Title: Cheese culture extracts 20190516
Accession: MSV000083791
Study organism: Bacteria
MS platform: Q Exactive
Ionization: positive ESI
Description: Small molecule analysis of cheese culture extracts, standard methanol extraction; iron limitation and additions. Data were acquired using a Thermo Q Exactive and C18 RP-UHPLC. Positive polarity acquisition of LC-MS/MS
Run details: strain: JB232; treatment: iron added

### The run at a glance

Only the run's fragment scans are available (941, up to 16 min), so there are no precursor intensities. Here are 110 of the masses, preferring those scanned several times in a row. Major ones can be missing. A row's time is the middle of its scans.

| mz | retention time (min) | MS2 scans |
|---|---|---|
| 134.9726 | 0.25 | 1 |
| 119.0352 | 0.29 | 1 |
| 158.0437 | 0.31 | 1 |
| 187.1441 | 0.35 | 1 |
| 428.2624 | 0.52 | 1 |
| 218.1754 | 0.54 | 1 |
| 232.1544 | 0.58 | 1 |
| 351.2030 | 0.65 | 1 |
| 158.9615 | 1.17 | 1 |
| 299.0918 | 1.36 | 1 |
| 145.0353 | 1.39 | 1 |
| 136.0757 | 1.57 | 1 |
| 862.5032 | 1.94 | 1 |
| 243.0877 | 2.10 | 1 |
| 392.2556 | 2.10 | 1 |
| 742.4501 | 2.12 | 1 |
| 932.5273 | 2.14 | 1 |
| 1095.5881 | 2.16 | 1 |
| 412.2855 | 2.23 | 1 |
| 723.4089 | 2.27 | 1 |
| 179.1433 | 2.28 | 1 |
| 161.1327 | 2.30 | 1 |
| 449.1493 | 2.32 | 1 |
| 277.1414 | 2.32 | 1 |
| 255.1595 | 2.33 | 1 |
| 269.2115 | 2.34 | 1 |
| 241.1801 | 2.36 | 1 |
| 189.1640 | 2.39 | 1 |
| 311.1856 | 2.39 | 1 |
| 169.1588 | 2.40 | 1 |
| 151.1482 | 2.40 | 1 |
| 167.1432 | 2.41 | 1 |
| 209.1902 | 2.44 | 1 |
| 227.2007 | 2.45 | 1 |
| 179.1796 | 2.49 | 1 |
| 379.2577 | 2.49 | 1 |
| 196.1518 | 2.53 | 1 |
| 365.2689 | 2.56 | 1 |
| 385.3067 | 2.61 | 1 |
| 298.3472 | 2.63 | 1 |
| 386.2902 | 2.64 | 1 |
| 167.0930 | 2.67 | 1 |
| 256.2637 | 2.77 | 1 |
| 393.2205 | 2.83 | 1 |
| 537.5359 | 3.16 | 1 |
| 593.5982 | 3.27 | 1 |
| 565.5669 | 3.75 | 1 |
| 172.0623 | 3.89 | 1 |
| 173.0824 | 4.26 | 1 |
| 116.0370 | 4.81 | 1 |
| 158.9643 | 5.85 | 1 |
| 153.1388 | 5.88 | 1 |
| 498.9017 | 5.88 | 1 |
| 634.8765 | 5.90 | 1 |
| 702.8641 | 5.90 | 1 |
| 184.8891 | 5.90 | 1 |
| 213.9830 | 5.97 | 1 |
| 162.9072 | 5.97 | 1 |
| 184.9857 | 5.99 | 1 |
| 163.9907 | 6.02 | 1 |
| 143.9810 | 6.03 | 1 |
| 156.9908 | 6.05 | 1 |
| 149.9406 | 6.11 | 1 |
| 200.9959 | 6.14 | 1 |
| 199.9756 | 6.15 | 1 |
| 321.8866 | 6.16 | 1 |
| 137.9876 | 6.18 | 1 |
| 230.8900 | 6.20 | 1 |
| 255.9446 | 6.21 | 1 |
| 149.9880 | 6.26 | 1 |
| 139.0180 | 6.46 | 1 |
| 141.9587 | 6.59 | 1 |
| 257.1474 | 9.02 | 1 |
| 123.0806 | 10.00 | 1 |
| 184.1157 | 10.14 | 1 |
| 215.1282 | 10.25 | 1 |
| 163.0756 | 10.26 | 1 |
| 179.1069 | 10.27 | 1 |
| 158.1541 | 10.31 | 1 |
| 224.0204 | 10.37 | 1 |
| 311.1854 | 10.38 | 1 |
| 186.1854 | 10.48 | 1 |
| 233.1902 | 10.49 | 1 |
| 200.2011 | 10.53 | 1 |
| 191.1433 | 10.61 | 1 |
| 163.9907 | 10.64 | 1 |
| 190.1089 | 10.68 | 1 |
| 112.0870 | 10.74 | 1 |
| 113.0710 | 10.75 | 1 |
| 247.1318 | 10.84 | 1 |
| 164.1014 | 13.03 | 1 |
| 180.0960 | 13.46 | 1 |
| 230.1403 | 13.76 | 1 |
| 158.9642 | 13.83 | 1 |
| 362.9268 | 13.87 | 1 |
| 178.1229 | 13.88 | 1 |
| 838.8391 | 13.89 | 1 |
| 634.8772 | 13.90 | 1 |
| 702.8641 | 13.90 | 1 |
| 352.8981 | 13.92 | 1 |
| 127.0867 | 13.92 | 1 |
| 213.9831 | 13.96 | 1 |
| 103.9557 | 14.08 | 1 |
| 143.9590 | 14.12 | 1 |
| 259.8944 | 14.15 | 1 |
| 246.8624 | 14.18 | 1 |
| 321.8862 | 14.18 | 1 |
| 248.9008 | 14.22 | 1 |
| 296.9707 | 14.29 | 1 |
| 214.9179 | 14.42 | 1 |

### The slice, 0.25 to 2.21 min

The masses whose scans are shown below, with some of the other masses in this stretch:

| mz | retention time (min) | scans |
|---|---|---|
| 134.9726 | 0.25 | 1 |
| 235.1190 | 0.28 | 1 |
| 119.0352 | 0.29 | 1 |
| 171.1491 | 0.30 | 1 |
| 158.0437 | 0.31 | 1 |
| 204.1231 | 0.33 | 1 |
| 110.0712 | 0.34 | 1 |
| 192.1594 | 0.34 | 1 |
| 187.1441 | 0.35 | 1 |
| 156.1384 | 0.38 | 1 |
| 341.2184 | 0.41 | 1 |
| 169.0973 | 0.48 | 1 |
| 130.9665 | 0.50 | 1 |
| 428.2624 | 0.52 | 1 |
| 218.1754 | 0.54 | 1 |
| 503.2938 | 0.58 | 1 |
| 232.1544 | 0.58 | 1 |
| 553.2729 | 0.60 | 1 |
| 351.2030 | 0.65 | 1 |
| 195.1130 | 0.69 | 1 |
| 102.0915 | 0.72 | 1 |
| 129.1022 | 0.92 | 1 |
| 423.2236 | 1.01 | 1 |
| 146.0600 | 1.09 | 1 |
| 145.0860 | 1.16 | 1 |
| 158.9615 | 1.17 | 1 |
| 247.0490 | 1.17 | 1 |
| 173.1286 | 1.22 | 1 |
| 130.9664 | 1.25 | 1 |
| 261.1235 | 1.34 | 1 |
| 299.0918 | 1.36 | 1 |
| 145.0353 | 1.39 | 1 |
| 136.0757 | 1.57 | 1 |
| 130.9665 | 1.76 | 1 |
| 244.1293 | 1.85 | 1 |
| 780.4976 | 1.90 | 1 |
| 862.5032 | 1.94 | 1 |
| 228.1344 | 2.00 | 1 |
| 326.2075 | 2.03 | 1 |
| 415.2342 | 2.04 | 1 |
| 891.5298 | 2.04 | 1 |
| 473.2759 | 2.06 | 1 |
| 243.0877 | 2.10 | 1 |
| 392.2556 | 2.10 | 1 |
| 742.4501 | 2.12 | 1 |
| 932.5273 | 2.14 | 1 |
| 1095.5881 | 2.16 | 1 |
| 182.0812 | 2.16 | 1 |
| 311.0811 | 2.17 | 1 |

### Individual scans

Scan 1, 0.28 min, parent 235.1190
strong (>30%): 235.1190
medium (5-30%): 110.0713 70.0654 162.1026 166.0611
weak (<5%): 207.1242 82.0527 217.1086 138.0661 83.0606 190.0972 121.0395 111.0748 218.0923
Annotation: Level 2: Cyclo(his-pro) | C11H14N4O2 | [M+H]+ | C1(=O)C(Cc2cnc[nH]2)NC(=O)C2CCCN12.
Assigned peaks:
- 70.0654: C4H8N+
- 110.0713: C5H8N3+
- 138.0661: C6H8N3O+
- 162.1026: C9H12N3+
- 166.0611: C7H8N3O2+
- 190.0972: C10H12N3O+
- 207.1242: C10H15N4O+
- 217.1086: C11H13N4O+
- 235.1190: precursor

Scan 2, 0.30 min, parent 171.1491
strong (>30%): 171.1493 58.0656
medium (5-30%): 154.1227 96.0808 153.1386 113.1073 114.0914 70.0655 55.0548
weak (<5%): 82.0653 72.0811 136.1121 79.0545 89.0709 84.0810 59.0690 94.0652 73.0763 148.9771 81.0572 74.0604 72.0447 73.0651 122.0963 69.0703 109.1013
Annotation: Ion C9H19N2O+, likely [M+H]+ of C9H18N2O; structure open. Confidence 0.98.
Assigned peaks:
- 55.0548: C4H7+
- 58.0656: C3H8N+
- 70.0655: C4H8N+
- 96.0808: C6H10N+
- 113.1073: C6H13N2+
- 114.0914: C6H12NO+
- 153.1386: C9H17N2+
- 154.1227: C9H16NO+
- 171.1493: precursor
Possible structures for C9H18N2O [M+H]+ (probability):
- CC1(C)CC(=NO)CC(C)(C)N1, p=0.38
- other, p=0.62

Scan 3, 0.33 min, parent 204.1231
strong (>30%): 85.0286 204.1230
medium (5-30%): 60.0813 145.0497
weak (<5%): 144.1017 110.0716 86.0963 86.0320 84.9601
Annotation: The ion is C9H18NO4+. Confidence 1.00. Class: Carboxylic acids and derivatives.
Assigned peaks:
- 60.0813: C3H10N+
- 85.0286: C4H5O2+
- 145.0497: C6H9O4+
- 204.1230: precursor

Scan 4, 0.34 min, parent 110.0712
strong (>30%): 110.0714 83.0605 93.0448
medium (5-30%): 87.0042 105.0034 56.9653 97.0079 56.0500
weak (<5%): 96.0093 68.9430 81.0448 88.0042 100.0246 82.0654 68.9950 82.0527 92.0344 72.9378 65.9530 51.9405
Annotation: The ion is C5H8N3+. Possibly formed in the source. Confidence 0.98.
Assigned peaks:
- 56.0500: C3H6N+
- 81.0448: C4H5N2+
- 83.0605: C4H7N2+
- 93.0448: C5H5N2+
- 110.0714: precursor

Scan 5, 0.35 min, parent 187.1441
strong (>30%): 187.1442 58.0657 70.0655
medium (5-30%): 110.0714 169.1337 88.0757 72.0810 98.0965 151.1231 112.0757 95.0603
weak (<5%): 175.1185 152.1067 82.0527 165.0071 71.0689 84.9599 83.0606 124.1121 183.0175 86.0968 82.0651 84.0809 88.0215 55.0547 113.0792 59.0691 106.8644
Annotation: The ion is C9H19N2O2+. Confidence 0.99.
Assigned peaks:
- 58.0657: C3H8N+
- 70.0655: C4H8N+
- 72.0810: C4H10N+
- 83.0606: C4H7N2+
- 86.0968: C5H12N+
- 88.0757: C4H10NO+
- 95.0603: C5H7N2+
- 98.0965: C6H12N+
- 124.1121: C8H14N+
- 151.1231: C9H15N2+
- 152.1067: C9H14NO+
- 169.1337: C9H17N2O+
- 187.1442: precursor

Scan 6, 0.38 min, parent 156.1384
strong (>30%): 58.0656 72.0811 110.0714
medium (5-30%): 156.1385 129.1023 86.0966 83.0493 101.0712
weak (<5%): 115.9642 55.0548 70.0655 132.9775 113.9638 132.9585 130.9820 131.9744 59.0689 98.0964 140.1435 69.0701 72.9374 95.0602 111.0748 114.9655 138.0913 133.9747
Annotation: The ion is C9H18NO+. Possibly formed in the source. Confidence 1.00.
Assigned peaks:
- 58.0656: C3H8N+
- 72.0811: C4H10N+
- 83.0493: C5H7O+
- 86.0966: C5H12N+
- 156.1385: precursor

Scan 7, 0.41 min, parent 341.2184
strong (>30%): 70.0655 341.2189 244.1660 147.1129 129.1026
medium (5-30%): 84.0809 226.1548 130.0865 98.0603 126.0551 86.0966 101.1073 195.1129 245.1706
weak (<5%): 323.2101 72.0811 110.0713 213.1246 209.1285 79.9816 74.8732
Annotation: [M+H]+ of prolylprolyllysine (C16H28N4O4); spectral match. NCCCCC(NC(=O)C1CCCN1C(=O)C1CCCN1)C(=O)O.
Assigned peaks:
- 70.0655: C4H8N+ pyrrolinium (proline/pyrrolidine immonium)
- 84.0809: C5H10N+
- 98.0603: C5H8NO+ (piece *C(=O)C1CCCN1)
- 101.1073: C5H13N2+
- 110.0713: C5H8N3+
- 126.0551: C6H8NO2+
- 129.1026: C6H13N2O+
- 130.0865: C6H12NO2+ (piece *C(CCCCN)C(=O)O)
- 147.1129: C6H15N2O2+ (piece *NC(CCCCN)C(=O)O)
- 195.1129: C10H15N2O2+ (piece *C(=O)C1CCCN1C(=O)C1CCCN1)
- 209.1285: C11H17N2O2+
- 213.1246: C10H17N2O3+
- 226.1548: C11H20N3O2+
- 244.1660: C11H22N3O3+ (piece *N1CCCC1C(=O)NC(CCCCN)C(=O)O)
- 341.2189: precursor

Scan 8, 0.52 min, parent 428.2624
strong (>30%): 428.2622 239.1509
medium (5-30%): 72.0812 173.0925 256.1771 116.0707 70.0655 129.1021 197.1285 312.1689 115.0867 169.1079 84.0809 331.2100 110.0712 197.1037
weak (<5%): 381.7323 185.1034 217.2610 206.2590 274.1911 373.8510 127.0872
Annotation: Ion C18H34N7O5+, likely [M+H]+ of C18H33N7O5; structure open. Confidence 0.97.
Assigned peaks:
- 70.0655: C4H8N+
- 72.0812: C4H10N+
- 84.0809: C5H10N+
- 110.0712: C5H8N3+
- 115.0867: C5H11N2O+
- 116.0707: C5H10NO2+
- 127.0872: C6H11N2O+
- 129.1021: C6H13N2O+
- 169.1079: C7H13N4O+
- 173.0925: C7H13N2O3+
- 185.1034: C7H13N4O2+
- 197.1037: C8H13N4O2+
- 197.1285: C10H17N2O2+
- 239.1509: C11H19N4O2+
- 256.1771: C11H22N5O2+
- 274.1911: C16H24N3O+
- 331.2100: C13H27N6O4+
- 428.2622: precursor
Possible structures for C18H33N7O5 [M+H]+ (probability):
- CC(C)C(N)C(=O)NC(CCCNC(=N)N)C(=O)NCC(=O)N1CCCC1C(=O)O (in silico), p=0.17
- other, p=0.83

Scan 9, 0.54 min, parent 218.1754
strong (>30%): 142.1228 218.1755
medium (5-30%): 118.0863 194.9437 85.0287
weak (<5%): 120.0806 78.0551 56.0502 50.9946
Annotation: The ion is C11H24NO3+. Confidence 1.00.
Assigned peaks:
- 85.0287: C4H5O2+
- 118.0863: C5H12NO2+
- 120.0806: C8H10N+
- 142.1228: C8H16NO+
- 218.1755: precursor

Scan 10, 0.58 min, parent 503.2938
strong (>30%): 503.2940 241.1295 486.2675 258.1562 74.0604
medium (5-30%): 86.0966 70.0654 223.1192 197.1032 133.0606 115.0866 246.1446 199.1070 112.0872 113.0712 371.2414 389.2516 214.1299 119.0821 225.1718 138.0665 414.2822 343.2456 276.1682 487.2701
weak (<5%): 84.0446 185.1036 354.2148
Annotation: Ion C20H39N8O7+, likely [M+H]+ of C20H38N8O7; structure open. Confidence 1.00. Class: Polypeptides.
Assigned peaks:
- 70.0654: C4H8N+
- 74.0604: C3H8NO+
- 84.0446: C4H6NO+
- 86.0966: C5H12N+
- 112.0872: C5H10N3+
- 113.0712: C5H9N2O+
- 115.0866: C5H11N2O+
- 119.0821: C4H11N2O2+
- 133.0606: C4H9N2O3+
- 138.0665: C6H8N3O+
- 185.1036: C7H13N4O2+
- 199.1070: C7H13N5O2+•
- 214.1299: C8H16N5O2+
- 223.1192: C10H15N4O2+
- 225.1718: C11H21N4O+
- 241.1295: C10H17N4O3+
- 246.1446: C10H20N3O4+
- 258.1562: C10H20N5O3+
- 343.2456: C15H31N6O3+
- 354.2148: C16H28N5O4+
- 371.2414: C16H31N6O4+
- 389.2516: C16H33N6O5+
- 414.2822: C18H36N7O4+
- 486.2675: C20H36N7O7+
- 503.2940: precursor

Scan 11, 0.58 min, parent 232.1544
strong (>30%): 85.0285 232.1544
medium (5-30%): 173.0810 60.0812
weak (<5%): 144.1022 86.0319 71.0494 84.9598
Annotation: CAR 4:0, C11H22NO4, [M]+ (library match).
Assigned peaks:
- 60.0812: C3H10N+
- 71.0494: C4H7O+
- 85.0285: C4H5O2+
- 144.1022: C7H14NO2+
- 173.0810: C8H13O4+
- 232.1544: precursor

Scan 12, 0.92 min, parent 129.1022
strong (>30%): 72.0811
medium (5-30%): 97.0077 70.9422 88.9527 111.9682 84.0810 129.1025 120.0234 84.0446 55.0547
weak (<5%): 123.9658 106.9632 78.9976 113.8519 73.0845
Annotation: The ion is C6H13N2O+. Confidence 0.99.
Assigned peaks:
- 55.0547: C4H7+
- 72.0811: C4H10N+
- 84.0446: C4H6NO+
- 84.0810: C5H10N+
- 129.1025: precursor

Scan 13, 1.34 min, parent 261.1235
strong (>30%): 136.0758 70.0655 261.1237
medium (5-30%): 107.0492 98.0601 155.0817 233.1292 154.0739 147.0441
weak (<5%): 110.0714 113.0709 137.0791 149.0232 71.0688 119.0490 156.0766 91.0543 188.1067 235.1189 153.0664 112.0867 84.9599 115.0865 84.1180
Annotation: cyclo(tyrosyl-prolyl), C14H16N2O3, [M+H]+, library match (level 2). SMILES O=C1C(Cc2ccc(O)cc2)N=C(O)C2CCCN12.
Assigned peaks:
- 70.0655: C4H8N+ pyrrolinium (proline/pyrrolidine immonium)
- 98.0601: C5H8NO+
- 107.0492: C7H7O+ hydroxybenzyl
- 113.0709: C5H9N2O+
- 119.0490: C8H7O+
- 136.0758: C8H10NO+ tyrosine immonium
- 147.0441: C9H7O2+
- 155.0817: C7H11N2O2+ (piece *C1N=C(O)C2CCCN2C1=O)
- 188.1067: C12H14NO+
- 233.1292: C13H17N2O2+
- 261.1237: precursor

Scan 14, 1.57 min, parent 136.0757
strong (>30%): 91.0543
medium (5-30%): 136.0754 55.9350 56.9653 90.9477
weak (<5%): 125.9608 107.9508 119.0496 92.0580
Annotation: The ion is C8H10NO+. Confidence 1.00.
Assigned peaks:
- 91.0543: C7H7+
- 119.0496: C8H7O+
- 136.0754: precursor

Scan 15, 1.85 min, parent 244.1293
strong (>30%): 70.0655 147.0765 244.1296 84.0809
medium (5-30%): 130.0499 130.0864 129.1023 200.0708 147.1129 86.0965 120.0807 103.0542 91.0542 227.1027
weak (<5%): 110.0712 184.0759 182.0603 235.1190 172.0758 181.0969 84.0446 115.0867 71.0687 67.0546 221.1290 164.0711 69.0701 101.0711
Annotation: The ion is C10H18N3O4+. Confidence 1.00. Class: Carboxylic acids and derivatives.
Assigned peaks:
- 70.0655: C4H8N+
- 84.0809: C5H10N+
- 86.0965: C5H12N+
- 91.0542: C7H7+
- 103.0542: C8H7+
- 110.0712: C5H8N3+
- 120.0807: C8H10N+
- 129.1023: C6H13N2O+
- 130.0499: C5H8NO3+
- 130.0864: C6H12NO2+
- 147.0765: C5H11N2O3+
- 147.1129: C6H15N2O2+
- 227.1027: C10H15N2O4+
- 244.1296: precursor

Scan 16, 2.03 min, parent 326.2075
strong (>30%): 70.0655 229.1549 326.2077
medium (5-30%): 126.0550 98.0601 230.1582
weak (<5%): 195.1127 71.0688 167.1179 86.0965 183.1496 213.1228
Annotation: The ion is C16H28N3O4+. Confidence 1.00. Class: Polypeptides.
Assigned peaks:
- 70.0655: C4H8N+
- 98.0601: C5H8NO+
- 126.0550: C6H8NO2+
- 195.1127: C10H15N2O2+
- 229.1549: C11H21N2O3+
- 326.2077: precursor

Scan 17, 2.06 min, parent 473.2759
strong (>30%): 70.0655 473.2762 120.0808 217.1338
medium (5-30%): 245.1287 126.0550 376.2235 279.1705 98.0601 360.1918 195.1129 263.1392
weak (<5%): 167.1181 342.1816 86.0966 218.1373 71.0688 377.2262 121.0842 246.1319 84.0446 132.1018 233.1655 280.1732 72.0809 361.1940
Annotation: Ion C25H37N4O5+, likely [M+H]+ of C25H36N4O5; structure open. Confidence 1.00.
Assigned peaks:
- 70.0655: C4H8N+
- 86.0966: C5H12N+
- 98.0601: C5H8NO+
- 120.0808: C8H10N+
- 126.0550: C6H8NO2+
- 167.1181: C9H15N2O+
- 195.1129: C10H15N2O2+
- 217.1338: C13H17N2O+
- 245.1287: C14H17N2O2+
- 263.1392: C14H19N2O3+
- 279.1705: C15H23N2O3+
- 342.1816: C19H24N3O3+
- 360.1918: C19H26N3O4+
- 376.2235: C20H30N3O4+
- 473.2762: precursor
Possible structures for C25H36N4O5 [M+H]+ (probability):
- CC(C)CC(NC(=O)C(Cc1ccccc1)NC(=O)C1CCCN1C(=O)C1CCCN1)C(=O)O (in silico), p=0.16
- CCC(C)C(NC(=O)C(Cc1ccccc1)NC(=O)C1CCCN1C(=O)C1CCCN1)C(=O)O (in silico), p=0.07
- other, p=0.77

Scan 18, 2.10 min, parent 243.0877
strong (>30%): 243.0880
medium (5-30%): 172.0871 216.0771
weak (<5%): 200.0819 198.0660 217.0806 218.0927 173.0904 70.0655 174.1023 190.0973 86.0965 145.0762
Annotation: Putatively lumichrome (C12H10N4O2, [M+H]+): Cc1cc2nc3nc(O)nc(O)c3nc2cc1C.
Assigned peaks:
- 145.0762: C9H9N2+
- 172.0871: C10H10N3+
- 198.0660: C11H8N3O+
- 200.0819: C11H10N3O+
- 216.0771: C11H10N3O2+
- 243.0880: precursor

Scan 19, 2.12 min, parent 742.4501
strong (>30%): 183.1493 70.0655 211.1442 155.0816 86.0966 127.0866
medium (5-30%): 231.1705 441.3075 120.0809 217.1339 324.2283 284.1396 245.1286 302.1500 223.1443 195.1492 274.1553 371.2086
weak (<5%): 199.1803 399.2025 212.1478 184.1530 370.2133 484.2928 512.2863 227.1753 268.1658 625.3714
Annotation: Ion C38H60N7O8+, likely [M+H]+ of C38H59N7O8; structure open. Confidence 0.99.
Assigned peaks:
- 70.0655: C4H8N+
- 86.0966: C5H12N+
- 120.0809: C8H10N+
- 127.0866: C6H11N2O+
- 155.0816: C7H11N2O2+
- 183.1493: C10H19N2O+
- 195.1492: C11H19N2O+
- 199.1803: C11H23N2O+
- 211.1442: C11H19N2O2+
- 217.1339: C13H17N2O+
- 223.1443: C12H19N2O2+
- 231.1705: C11H23N2O3+
- 245.1286: C14H17N2O2+
- 274.1553: C15H20N3O2+
- 284.1396: C16H18N3O2+
- 302.1500: C16H20N3O3+
- 324.2283: C17H30N3O3+
- 371.2086: C20H27N4O3+
- 441.3075: C22H41N4O5+
Possible structures for C38H59N7O8 [M+H]+ (probability):
- CCC(C)C(NC(=O)C(NC(=O)C1CCCN1C(=O)C(Cc1ccccc1)NC(=O)C1CCCN1C(=O)CN)C(C)CC)C(=O)NC(C(=O)O)C(C)C, p=0.48
- CCC(C)C(NC(=O)C1CCCN1C(=O)C(Cc1ccccc1)NC(=O)C1CCCN1C(=O)CN)C(=O)NC(CC(C)C)C(=O)NC(C(=O)O)C(C)C, p=0.12
- other, p=0.40

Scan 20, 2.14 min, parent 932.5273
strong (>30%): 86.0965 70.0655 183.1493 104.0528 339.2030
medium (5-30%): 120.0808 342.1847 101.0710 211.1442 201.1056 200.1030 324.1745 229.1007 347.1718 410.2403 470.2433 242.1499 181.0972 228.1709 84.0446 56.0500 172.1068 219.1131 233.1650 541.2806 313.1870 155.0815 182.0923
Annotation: Ion C45H74N9O10S+, likely [M+H]+ of C45H73N9O10S; structure open. Confidence 0.92. Class: Polypeptides.
Assigned peaks:
- 56.0500: C3H6N+
- 70.0655: C4H8N+
- 84.0446: C4H6NO+
- 86.0965: C5H12N+
- 101.0710: C4H9N2O+
- 104.0528: C4H10NS+
- 120.0808: C8H10N+
- 155.0815: C7H11N2O2+
- 183.1493: C10H19N2O+
- 228.1709: C11H22N3O2+
- 233.1650: C14H21N2O+
- 242.1499: C11H20N3O3+

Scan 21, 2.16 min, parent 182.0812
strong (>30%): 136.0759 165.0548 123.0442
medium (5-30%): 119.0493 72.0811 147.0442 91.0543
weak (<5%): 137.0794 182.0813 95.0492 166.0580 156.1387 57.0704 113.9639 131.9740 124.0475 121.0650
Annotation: Neutral formula C9H11NO3 ([M+H]+); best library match Tyrosine, SMILES NC(Cc1ccc(O)cc1)C(=O)O.
Assigned peaks:
- 91.0543: C7H7+
- 95.0492: C6H7O+
- 119.0493: C8H7O+
- 121.0650: C8H9O+
- 123.0442: C7H7O2+
- 136.0759: C8H10NO+
- 147.0442: C9H7O2+
- 165.0548: C9H9O3+
- 182.0813: precursor

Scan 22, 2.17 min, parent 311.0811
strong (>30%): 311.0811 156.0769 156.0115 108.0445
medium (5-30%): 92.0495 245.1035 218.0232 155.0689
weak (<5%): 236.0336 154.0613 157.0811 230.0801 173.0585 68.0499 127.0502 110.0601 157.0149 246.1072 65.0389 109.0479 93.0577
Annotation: Putatively Sulfadimethoxine (C12H14N4O4S, [M+H]+): COc1cc(NS(=O)(=O)c2ccc(N)cc2)nc(OC)n1 The spectrum does not separate it from Sulfadoxine (COc1ncnc(NS(=O)(=O)c2ccc(N)cc2)c1OC).
Assigned peaks:
- 65.0389: C5H5+
- 92.0495: C6H6N+
- 108.0445: C6H6NO+
- 110.0601: C6H8NO+
- 127.0502: C5H7N2O2+
- 154.0613: C6H8N3O2+
- 156.0115: C6H6NO2S+
- 156.0769: C6H10N3O2+
- 218.0232: C6H8N3O4S+
- 245.1035: C12H13N4O2+
- 311.0811: precursor

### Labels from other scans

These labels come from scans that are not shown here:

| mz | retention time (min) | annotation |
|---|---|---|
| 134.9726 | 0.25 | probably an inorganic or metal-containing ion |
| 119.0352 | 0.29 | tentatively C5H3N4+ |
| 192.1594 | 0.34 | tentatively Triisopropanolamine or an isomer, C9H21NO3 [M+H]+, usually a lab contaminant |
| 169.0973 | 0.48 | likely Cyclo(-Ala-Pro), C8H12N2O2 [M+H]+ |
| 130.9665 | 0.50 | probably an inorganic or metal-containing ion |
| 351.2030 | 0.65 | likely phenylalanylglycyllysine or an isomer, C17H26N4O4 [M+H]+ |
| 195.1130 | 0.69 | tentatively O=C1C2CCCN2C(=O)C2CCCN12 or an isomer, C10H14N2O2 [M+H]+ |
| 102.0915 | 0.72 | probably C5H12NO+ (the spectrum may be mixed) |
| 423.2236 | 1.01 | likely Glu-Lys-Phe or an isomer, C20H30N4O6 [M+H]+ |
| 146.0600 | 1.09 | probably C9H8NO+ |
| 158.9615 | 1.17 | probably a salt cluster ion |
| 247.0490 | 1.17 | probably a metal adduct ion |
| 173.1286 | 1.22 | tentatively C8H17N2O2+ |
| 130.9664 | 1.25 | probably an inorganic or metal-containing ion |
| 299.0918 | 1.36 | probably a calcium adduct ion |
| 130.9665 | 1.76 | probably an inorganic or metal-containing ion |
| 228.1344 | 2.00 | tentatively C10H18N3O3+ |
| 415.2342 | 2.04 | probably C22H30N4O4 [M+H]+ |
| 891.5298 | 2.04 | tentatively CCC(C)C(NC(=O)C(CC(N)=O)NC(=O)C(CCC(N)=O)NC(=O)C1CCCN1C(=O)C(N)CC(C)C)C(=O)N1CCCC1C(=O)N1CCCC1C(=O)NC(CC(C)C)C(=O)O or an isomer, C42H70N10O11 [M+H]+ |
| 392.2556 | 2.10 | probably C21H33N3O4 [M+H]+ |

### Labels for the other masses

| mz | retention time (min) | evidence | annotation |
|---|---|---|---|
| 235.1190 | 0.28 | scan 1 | putatively Cyclo(his-pro), C11H14N4O2 [M+H]+ |
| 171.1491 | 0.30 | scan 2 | probably C9H18N2O [M+H]+ |
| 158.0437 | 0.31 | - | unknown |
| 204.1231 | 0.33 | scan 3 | C9H18NO4+ |
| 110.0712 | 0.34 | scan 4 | C5H8N3+ |
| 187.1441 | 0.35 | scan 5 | C9H19N2O2+ |
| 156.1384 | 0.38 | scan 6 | C9H18NO+ |
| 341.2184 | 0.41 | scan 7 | putatively prolylprolyllysine, C16H28N4O4 [M+H]+ |
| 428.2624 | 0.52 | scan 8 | probably C18H33N7O5 [M+H]+ |
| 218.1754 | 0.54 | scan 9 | C11H24NO3+ |
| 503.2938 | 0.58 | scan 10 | probably C20H38N8O7 [M+H]+ |
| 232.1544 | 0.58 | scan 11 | putatively CAR 4:0, C11H22NO4 [M]+ |
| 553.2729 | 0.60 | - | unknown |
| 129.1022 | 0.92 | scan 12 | C6H13N2O+ |
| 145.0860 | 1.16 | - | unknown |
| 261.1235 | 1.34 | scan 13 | putatively cyclo(tyrosyl-prolyl), C14H16N2O3 [M+H]+ |
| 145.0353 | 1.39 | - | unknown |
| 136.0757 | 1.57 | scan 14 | C8H10NO+ |
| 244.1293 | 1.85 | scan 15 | C10H18N3O4+ |
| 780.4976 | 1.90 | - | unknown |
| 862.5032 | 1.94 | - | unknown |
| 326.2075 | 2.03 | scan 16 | C16H28N3O4+ |
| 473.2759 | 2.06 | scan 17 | probably C25H36N4O5 [M+H]+ |
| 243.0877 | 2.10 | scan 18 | putatively lumichrome, C12H10N4O2 [M+H]+ |
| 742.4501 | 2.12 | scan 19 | probably C38H59N7O8 [M+H]+ |
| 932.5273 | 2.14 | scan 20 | probably C45H73N9O10S [M+H]+ |
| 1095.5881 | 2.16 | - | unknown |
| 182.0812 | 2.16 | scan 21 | putatively Tyrosine, C9H11NO3 [M+H]+ |
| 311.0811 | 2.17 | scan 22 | putatively Sulfadimethoxine or an isomer, C12H14N4O4S [M+H]+, often an added standard |